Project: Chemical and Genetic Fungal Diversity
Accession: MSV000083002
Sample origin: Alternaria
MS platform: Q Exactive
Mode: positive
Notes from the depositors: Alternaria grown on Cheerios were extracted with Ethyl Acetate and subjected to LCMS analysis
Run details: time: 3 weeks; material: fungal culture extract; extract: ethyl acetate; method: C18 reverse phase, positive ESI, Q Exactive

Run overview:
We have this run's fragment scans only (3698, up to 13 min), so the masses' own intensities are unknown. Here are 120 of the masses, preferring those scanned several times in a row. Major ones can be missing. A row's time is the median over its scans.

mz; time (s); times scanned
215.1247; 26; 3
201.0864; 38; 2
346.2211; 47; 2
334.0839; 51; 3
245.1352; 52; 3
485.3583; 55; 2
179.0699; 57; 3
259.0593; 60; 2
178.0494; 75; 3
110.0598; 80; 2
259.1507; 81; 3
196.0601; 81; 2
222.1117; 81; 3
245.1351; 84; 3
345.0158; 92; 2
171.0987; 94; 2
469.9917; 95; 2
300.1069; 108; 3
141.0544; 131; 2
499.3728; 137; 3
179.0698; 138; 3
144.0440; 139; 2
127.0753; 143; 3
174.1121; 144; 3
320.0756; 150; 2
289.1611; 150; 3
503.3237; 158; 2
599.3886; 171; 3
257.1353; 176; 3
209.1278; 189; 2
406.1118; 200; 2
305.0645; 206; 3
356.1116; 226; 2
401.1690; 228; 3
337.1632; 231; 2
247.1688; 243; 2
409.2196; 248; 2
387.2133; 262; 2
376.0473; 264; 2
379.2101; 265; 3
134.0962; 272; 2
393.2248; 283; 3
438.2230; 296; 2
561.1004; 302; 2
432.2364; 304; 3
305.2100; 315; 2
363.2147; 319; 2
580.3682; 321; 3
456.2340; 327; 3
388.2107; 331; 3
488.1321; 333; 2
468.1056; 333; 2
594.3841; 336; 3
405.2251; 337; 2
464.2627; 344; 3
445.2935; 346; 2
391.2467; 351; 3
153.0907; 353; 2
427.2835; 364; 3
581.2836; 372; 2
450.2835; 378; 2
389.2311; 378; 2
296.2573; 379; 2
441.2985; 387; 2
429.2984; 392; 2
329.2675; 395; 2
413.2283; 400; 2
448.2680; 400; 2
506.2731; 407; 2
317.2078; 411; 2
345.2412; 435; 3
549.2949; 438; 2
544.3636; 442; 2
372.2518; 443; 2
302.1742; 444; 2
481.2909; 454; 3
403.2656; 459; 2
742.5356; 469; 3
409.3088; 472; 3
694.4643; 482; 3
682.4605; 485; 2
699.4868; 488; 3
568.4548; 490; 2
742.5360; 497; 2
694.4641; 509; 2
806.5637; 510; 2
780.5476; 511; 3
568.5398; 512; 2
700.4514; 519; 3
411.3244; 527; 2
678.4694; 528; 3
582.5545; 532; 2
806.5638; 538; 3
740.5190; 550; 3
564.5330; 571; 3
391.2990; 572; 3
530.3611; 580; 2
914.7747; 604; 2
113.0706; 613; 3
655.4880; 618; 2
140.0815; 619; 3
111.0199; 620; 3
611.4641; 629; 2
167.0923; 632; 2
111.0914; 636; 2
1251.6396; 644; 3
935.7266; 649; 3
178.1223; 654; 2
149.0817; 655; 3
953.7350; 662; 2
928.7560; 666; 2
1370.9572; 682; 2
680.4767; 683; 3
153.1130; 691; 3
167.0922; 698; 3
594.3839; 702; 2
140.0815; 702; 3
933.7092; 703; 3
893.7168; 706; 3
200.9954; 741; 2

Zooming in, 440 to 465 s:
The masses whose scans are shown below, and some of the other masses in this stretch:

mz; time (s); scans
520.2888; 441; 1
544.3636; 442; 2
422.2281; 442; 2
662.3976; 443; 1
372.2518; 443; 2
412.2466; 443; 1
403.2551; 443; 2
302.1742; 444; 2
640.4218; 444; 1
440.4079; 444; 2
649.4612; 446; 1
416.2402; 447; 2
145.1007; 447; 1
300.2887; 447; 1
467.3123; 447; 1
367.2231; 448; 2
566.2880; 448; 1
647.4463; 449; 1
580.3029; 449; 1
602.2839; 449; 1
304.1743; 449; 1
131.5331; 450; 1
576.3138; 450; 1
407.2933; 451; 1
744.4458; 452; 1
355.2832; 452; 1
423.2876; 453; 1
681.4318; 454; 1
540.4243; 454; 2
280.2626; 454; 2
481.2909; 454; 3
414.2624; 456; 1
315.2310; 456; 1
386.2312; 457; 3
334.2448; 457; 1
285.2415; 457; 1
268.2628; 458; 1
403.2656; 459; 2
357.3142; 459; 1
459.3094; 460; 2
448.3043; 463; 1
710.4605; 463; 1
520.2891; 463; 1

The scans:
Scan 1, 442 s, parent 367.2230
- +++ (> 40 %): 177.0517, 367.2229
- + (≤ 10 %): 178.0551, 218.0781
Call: Best ion formula, uncertain: C22H32NaO3+. Class: Prenol lipids.
Fragment ions:
177.0517 = C8H10NaO3+
367.2229 = precursor
Possible structures for C22H32O3 [M+Na]+ (probability):
Tricycloalternarene 4a, COC1CCC(=O)C2=C1OC1(C)CC=C(C(C)CCC=C(C)C)C1C2 (0.19)
Tricycloalternarene 4b, COC1CCC2=C(CC3C(C(C)CCC=C(C)C)=CCC3(C)O2)C1=O (0.16)
something else (0.65)

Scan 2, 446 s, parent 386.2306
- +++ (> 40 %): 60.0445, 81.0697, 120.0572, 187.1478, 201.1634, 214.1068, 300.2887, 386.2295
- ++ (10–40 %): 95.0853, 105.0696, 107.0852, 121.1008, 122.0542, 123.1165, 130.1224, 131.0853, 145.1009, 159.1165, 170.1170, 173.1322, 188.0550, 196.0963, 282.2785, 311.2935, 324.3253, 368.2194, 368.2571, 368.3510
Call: Ion C23H32NO4+, likely [M+H]+ of C23H31NO4; structure open.
Fragment ions:
60.0445 = C2H6NO+
81.0697 = C6H9+
95.0853 = C7H11+
105.0696 = C8H9+
107.0852 = C8H11+
120.0572 = C8H8O+•
123.1165 = C9H15+
130.1224 = C7H16NO+
131.0853 = C10H11+
145.1009 = C11H13+
159.1165 = C12H15+
170.1170 = C9H16NO2+
173.1322 = C13H17+
187.1478 = C14H19+
196.0963 = C10H14NO3+
201.1634 = C15H21+
214.1068 = C10H16NO4+
386.2295 = precursor

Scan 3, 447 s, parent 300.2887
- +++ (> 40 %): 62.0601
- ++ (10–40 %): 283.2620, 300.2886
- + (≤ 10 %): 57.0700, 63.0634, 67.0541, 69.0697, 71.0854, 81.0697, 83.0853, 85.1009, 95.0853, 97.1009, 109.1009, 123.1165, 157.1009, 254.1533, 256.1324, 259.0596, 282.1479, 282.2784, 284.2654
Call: C18H37NO2, seen as [M+H]+. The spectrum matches Palmitoylethanolamide, C(CCCCCCCCCC)CCCCC(=O)NCCO (MSI level 2). In shorthand, NAE 16:0. Chain isomers are possible. (Carboximidic acids and derivatives).
Fragment ions:
57.0700 = C4H9+
62.0601 = C2H8NO+
67.0541 = C5H7+
69.0697 = C5H9+
71.0854 = C5H11+
81.0697 = C6H9+
83.0853 = C6H11+
85.1009 = C6H13+
95.0853 = C7H11+
97.1009 = C7H13+
109.1009 = C8H13+
123.1165 = C9H15+
282.2784 = C18H36NO+
283.2620 = C18H35O2+
300.2886 = precursor

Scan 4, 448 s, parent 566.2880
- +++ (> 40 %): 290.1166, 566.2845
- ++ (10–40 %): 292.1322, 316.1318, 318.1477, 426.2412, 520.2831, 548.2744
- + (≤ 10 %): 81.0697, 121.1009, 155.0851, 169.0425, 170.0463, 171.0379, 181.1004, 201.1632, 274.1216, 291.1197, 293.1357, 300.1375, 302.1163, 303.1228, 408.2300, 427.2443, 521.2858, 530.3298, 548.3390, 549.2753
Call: Neutral losses: CH2O2 to 520.2831. Ranked ion formulas (unconfirmed): C28H44N3O7S+, score 0.76. If right, neutral C28H43N3O7S, [M+H]+. If C28H44N3O7S+: peaks explained: 520.2831 C27H42N3O5S+, 426.2412 C21H36N3O4S+, 408.2300 C21H34N3O3S+, 318.1477 C13H24N3O4S+, 316.1318 C13H22N3O4S+, 303.1228 C17H19O5+, 201.1632 C15H21+, 169.0425 C7H9N2OS+, 155.0851 C12H11+, 81.0697 C6H9+.

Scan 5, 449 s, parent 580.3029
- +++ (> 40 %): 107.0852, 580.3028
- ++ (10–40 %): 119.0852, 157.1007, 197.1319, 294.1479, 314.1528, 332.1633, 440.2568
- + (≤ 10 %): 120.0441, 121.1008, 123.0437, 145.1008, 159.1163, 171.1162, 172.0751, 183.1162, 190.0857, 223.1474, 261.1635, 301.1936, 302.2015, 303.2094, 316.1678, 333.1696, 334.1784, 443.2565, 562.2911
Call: Ranked ion formulas (unconfirmed): C37H42NO5+, score 0.56; C29H46N3O7S+, score 0.39. If C37H42NO5+: assigned ions: 443.2565 C30H35O3+, 440.2568 C30H34NO2+, 334.1784 C22H24NO2+, 332.1633 C22H22NO2+, 316.1678 C22H22NO+, 314.1528 C22H20NO+, 303.2094 C23H27+, 301.1936 C23H25+, 294.1479 C19H20NO2+, 261.1635 C20H21+, 223.1474 C17H19+, 197.1319 C15H17+, 190.0857 C11H12NO2+, 183.1162 C14H15+, 172.0751 C11H10NO+, 171.1162 C13H15+, 159.1163 C12H15+, 157.1007 C12H13+, 145.1008 C11H13+, 123.0437 C7H7O2+, 120.0441 C7H6NO+, 119.0852 C9H11+, 107.0852 C8H11+.

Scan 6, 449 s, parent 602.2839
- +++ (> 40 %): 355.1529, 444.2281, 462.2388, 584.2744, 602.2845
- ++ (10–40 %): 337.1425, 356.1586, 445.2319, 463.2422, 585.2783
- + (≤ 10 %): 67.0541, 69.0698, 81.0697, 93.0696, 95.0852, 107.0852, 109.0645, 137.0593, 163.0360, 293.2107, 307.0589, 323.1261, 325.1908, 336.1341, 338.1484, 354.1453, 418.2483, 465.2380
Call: Best ion formula, uncertain: C34H40N3O7+.
Fragment ions:
67.0541 = C5H7+
69.0698 = C5H9+
81.0697 = C6H9+
95.0852 = C7H11+
107.0852 = C8H11+
109.0645 = C7H9O+
137.0593 = C8H9O2+
293.2107 = C18H29O3+
323.1261 = C20H19O4+
325.1908 = C20H25N2O2+
336.1341 = C19H18N3O3+
337.1425 = C21H21O4+
355.1529 = C21H23O5+
418.2483 = C26H32N3O2+
465.2380 = C27H33N2O5+
584.2744 = C34H38N3O6+
602.2845 = precursor

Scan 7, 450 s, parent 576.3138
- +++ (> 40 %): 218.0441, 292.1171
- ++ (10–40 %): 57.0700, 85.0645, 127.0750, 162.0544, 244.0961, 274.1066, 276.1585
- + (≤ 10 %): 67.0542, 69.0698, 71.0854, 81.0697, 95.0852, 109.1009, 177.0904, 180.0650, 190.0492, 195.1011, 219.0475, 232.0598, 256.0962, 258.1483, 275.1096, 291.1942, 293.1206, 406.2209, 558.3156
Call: By mass alone: 127.0750 C7H11O2+, 95.0852 C7H11+, 85.0645 C5H9O+, 81.0697 C6H9+, 57.0700 C4H9+. Ranked ion formulas (unconfirmed): C31H46NO9+, score 0.43.

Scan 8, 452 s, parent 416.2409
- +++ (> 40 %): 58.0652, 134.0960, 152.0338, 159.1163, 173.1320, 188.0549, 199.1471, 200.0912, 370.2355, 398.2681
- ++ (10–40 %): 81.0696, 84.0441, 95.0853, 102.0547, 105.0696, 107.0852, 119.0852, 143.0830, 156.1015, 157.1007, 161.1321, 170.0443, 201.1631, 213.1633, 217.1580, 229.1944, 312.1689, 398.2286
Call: Ion C24H34NO5+, likely [M+H]+ of C24H33NO5; structure open.
Fragment ions:
58.0652 = C3H8N+
81.0696 = C6H9+
84.0441 = C4H6NO+
95.0853 = C7H11+
102.0547 = C4H8NO2+
105.0696 = C8H9+
107.0852 = C8H11+
119.0852 = C9H11+
134.0960 = C9H12N+
152.0338 = C7H6NO3+
156.1015 = C8H14NO2+
157.1007 = C12H13+
159.1163 = C12H15+
161.1321 = C12H17+
170.0443 = C7H8NO4+
173.1320 = C13H17+
188.0549 = C7H10NO5+
199.1471 = C15H19+
200.0912 = C9H14NO4+
201.1631 = C15H21+
213.1633 = C16H21+
217.1580 = C15H21O+
229.1944 = C17H25+
370.2355 = C23H32NO3+

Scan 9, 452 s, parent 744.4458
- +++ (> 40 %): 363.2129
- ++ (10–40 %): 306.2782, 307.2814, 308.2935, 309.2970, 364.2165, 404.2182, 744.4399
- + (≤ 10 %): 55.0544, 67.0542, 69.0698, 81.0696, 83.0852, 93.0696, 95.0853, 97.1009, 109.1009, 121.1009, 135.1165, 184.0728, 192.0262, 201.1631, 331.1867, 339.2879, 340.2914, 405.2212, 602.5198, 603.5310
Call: By mass alone: 95.0853 C7H11+, 83.0852 C6H11+, 81.0696 C6H9+, 69.0698 C5H9+.

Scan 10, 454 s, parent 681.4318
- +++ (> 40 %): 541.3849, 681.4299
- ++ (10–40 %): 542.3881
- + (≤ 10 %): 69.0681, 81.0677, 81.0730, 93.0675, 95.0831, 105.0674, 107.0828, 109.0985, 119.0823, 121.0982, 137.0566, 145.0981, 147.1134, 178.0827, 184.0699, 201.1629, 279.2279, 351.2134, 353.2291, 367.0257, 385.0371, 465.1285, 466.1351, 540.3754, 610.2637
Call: Ranked ion formulas (unconfirmed): C31H68N2NaO8P2+, score 0.27.

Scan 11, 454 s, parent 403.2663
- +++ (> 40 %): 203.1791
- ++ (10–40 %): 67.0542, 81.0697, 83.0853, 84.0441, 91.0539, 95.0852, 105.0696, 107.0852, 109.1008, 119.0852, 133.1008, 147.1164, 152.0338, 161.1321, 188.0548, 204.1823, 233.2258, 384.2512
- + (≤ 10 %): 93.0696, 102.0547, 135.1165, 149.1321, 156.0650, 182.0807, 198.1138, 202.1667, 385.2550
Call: By mass alone: 161.1321 C12H17+, 156.0650 C7H10NO3+, 149.1321 C11H17+, 147.1164 C11H15+, 135.1165 C10H15+, 133.1008 C10H13+, 119.0852 C9H11+, 109.1008 C8H13+, 107.0852 C8H11+, 105.0696 C8H9+, 102.0547 C4H8NO2+, 95.0852 C7H11+, 93.0696 C7H9+, 91.0539 C7H7+, 84.0441 C4H6NO+, 83.0853 C6H11+, 81.0697 C6H9+, 67.0542 C5H7+. Often a marker: 84.0441 (glutamate or glutamine fragment); isomers are possible. Ranked ion formulas (unconfirmed): C20H36N4NaO3+, score 0.12.

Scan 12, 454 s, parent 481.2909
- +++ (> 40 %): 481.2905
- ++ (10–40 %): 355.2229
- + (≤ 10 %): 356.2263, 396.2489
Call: Ion C28H42NaO5+, likely [M+Na]+ of C28H42O5; structure open. Class: Prenol lipids.
Fragment ions:
355.2229 = C21H32NaO3+
481.2905 = precursor

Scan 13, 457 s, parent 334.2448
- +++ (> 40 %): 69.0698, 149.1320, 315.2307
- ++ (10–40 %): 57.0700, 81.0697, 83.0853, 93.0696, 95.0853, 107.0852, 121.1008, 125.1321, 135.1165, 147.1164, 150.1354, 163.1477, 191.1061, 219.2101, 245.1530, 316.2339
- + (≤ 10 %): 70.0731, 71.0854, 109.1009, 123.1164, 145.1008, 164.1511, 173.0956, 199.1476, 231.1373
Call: By mass alone: 163.1477 C12H19+, 149.1320 C11H17+, 135.1165 C10H15+, 125.1321 C9H17+, 123.1164 C9H15+, 109.1009 C8H13+, 107.0852 C8H11+, 95.0853 C7H11+, 93.0696 C7H9+, 83.0853 C6H11+, 81.0697 C6H9+, 71.0854 C5H11+, 69.0698 C5H9+, 57.0700 C4H9+.

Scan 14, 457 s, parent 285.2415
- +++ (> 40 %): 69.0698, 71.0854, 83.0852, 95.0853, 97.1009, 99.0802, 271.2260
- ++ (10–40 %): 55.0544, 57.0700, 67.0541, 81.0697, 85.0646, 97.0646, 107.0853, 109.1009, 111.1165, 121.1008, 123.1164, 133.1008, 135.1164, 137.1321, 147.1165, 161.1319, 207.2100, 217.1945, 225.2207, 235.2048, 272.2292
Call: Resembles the [M+H]+ spectrum of Methyl 12-hydroxyoctadecanoate (CCCCCCC(O)CCCCCCCCCCC(=O)OC, m/z 315.2894); the precursor differs by -C2H6. Ion C17H33O3+, neutral C17H32O3. The scaffold is a hypothesis.
Fragment ions:
55.0544 = C4H7+
57.0700 = C4H9+
67.0541 = C5H7+
69.0698 = C5H9+
71.0854 = C5H11+
81.0697 = C6H9+
83.0852 = C6H11+
85.0646 = C5H9O+
95.0853 = C7H11+
97.0646 = C6H9O+
97.1009 = C7H13+
107.0853 = C8H11+
109.1009 = C8H13+
111.1165 = C8H15+
123.1164 = C9H15+
133.1008 = C10H13+
135.1164 = C10H15+
137.1321 = C10H17+
147.1165 = C11H15+
217.1945 = C16H25+
235.2048 = C16H27O+

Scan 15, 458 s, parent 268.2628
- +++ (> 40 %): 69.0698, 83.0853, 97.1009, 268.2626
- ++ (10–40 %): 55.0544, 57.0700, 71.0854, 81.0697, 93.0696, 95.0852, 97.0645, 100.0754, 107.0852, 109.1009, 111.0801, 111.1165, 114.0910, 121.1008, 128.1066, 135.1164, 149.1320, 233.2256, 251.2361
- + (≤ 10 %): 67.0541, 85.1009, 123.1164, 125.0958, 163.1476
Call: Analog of FA 18:1 amide; mass difference -14.0157, -CH2. So [M+H]+ of C17H33NO. Probably one CH2 fewer (demethylated form or lower homolog); the site is not known.
Fragment ions:
55.0544 = C4H7+
57.0700 = C4H9+
67.0541 = C5H7+
69.0698 = C5H9+
71.0854 = C5H11+
81.0697 = C6H9+
83.0853 = C6H11+
85.1009 = C6H13+
93.0696 = C7H9+
95.0852 = C7H11+
97.0645 = C6H9O+
97.1009 = C7H13+
100.0754 = C5H10NO+
107.0852 = C8H11+
109.1009 = C8H13+
111.0801 = C7H11O+
111.1165 = C8H15+
114.0910 = C6H12NO+
123.1164 = C9H15+
125.0958 = C8H13O+
128.1066 = C7H14NO+
135.1164 = C10H15+
233.2256 = C17H29+
251.2361 = C17H31O+
268.2626 = precursor

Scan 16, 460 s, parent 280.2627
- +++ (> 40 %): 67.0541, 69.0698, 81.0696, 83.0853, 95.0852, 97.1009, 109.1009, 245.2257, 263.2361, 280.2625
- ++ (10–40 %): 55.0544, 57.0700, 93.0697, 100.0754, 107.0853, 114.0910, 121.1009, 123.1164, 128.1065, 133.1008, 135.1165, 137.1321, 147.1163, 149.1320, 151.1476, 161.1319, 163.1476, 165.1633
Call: A weak lead: FA 18:2 amide, C18H33NO, [M+H]+.
Fragment ions:
55.0544 = C4H7+
57.0700 = C4H9+
67.0541 = C5H7+
69.0698 = C5H9+
81.0696 = C6H9+
83.0853 = C6H11+
93.0697 = C7H9+
95.0852 = C7H11+
97.1009 = C7H13+
100.0754 = C5H10NO+
107.0853 = C8H11+
109.1009 = C8H13+
114.0910 = C6H12NO+
123.1164 = C9H15+
128.1065 = C7H14NO+
133.1008 = C10H13+
135.1165 = C10H15+
137.1321 = C10H17+
147.1163 = C11H15+
149.1320 = C11H17+
151.1476 = C11H19+
163.1476 = C12H19+
165.1633 = C12H21+
245.2257 = C18H29+
263.2361 = C18H31O+
280.2625 = precursor

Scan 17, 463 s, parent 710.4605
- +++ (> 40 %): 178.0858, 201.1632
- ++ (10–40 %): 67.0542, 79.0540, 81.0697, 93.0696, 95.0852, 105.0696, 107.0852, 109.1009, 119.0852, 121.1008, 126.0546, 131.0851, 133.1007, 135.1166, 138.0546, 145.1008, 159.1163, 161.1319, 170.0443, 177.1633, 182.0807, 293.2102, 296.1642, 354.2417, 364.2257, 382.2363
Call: Best ion formula, uncertain: C42H64NO8+.
Fragment ions:
67.0542 = C5H7+
79.0540 = C6H7+
81.0697 = C6H9+
93.0696 = C7H9+
95.0852 = C7H11+
105.0696 = C8H9+
107.0852 = C8H11+
109.1009 = C8H13+
119.0852 = C9H11+
126.0546 = C6H8NO2+
131.0851 = C10H11+
133.1007 = C10H13+
135.1166 = C10H15+
138.0546 = C7H8NO2+
145.1008 = C11H13+
159.1163 = C12H15+
161.1319 = C12H17+
170.0443 = C7H8NO4+
177.1633 = C13H21+
178.0858 = C10H12NO2+
182.0807 = C9H12NO3+
201.1632 = C15H21+
293.2102 = C18H29O3+
296.1642 = C19H22NO2+
354.2417 = C23H32NO2+
364.2257 = C24H30NO2+
382.2363 = C24H32NO3+

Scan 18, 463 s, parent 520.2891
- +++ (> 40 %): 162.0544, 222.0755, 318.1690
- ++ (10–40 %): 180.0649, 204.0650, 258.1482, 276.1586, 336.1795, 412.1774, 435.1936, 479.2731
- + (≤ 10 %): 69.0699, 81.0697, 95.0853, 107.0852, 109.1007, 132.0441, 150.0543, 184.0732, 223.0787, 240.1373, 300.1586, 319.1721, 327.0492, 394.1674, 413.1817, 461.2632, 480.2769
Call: Ranked ion formulas (unconfirmed): C28H42NO8+, score 0.55. If C28H42NO8+: fragment formulas: 336.1795 C18H26NO5+, 318.1690 C18H24NO4+, 276.1586 C16H22NO3+, 258.1482 C16H20NO2+, 240.1373 C16H18NO+, 222.0755 C11H12NO4+, 204.0650 C11H10NO3+, 180.0649 C9H10NO3+, 162.0544 C9H8NO2+, 150.0543 C8H8NO2+, 109.1007 C8H13+, 95.0853 C7H11+, 81.0697 C6H9+, 69.0699 C5H9+.

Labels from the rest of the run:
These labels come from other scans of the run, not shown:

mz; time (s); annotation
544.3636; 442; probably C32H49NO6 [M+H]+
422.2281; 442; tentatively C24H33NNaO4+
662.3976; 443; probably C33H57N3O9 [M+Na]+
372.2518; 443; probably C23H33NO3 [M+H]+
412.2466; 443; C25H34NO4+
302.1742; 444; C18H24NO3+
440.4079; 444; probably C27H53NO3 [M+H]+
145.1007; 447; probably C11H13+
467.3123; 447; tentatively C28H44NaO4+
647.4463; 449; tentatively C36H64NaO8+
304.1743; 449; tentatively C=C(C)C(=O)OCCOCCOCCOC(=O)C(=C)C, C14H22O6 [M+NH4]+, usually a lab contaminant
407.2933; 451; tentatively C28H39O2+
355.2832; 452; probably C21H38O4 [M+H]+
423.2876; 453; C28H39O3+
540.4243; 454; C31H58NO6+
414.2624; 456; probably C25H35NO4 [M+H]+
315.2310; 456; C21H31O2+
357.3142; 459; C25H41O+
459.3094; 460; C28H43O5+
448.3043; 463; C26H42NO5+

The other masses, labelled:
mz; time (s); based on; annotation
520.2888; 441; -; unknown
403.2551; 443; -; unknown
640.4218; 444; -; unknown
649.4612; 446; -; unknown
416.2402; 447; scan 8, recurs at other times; probably C24H33NO5 [M+H]+ (perhaps background, or a peak's tail)
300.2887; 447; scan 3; putatively Palmitoylethanolamide or an isomer, C18H37NO2 [M+H]+
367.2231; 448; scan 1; tentatively C22H32NaO3+
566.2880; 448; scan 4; unknown
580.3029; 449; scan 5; unknown
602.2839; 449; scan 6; tentatively C34H40N3O7+
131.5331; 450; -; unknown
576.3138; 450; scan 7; unknown
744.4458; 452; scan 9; unknown
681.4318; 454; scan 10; unknown
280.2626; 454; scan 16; tentatively FA 18:2 amide, C18H33NO [M+H]+
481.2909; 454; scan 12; probably C28H42O5 [M+Na]+
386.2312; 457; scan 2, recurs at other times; probably C23H31NO4 [M+H]+ (perhaps background, or a peak's tail)
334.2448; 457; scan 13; unknown
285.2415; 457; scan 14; probably C17H32O3 [M+H]+
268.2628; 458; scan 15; probably C17H33NO [M+H]+
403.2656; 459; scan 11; unknown
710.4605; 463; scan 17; tentatively C42H64NO8+
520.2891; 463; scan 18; unknown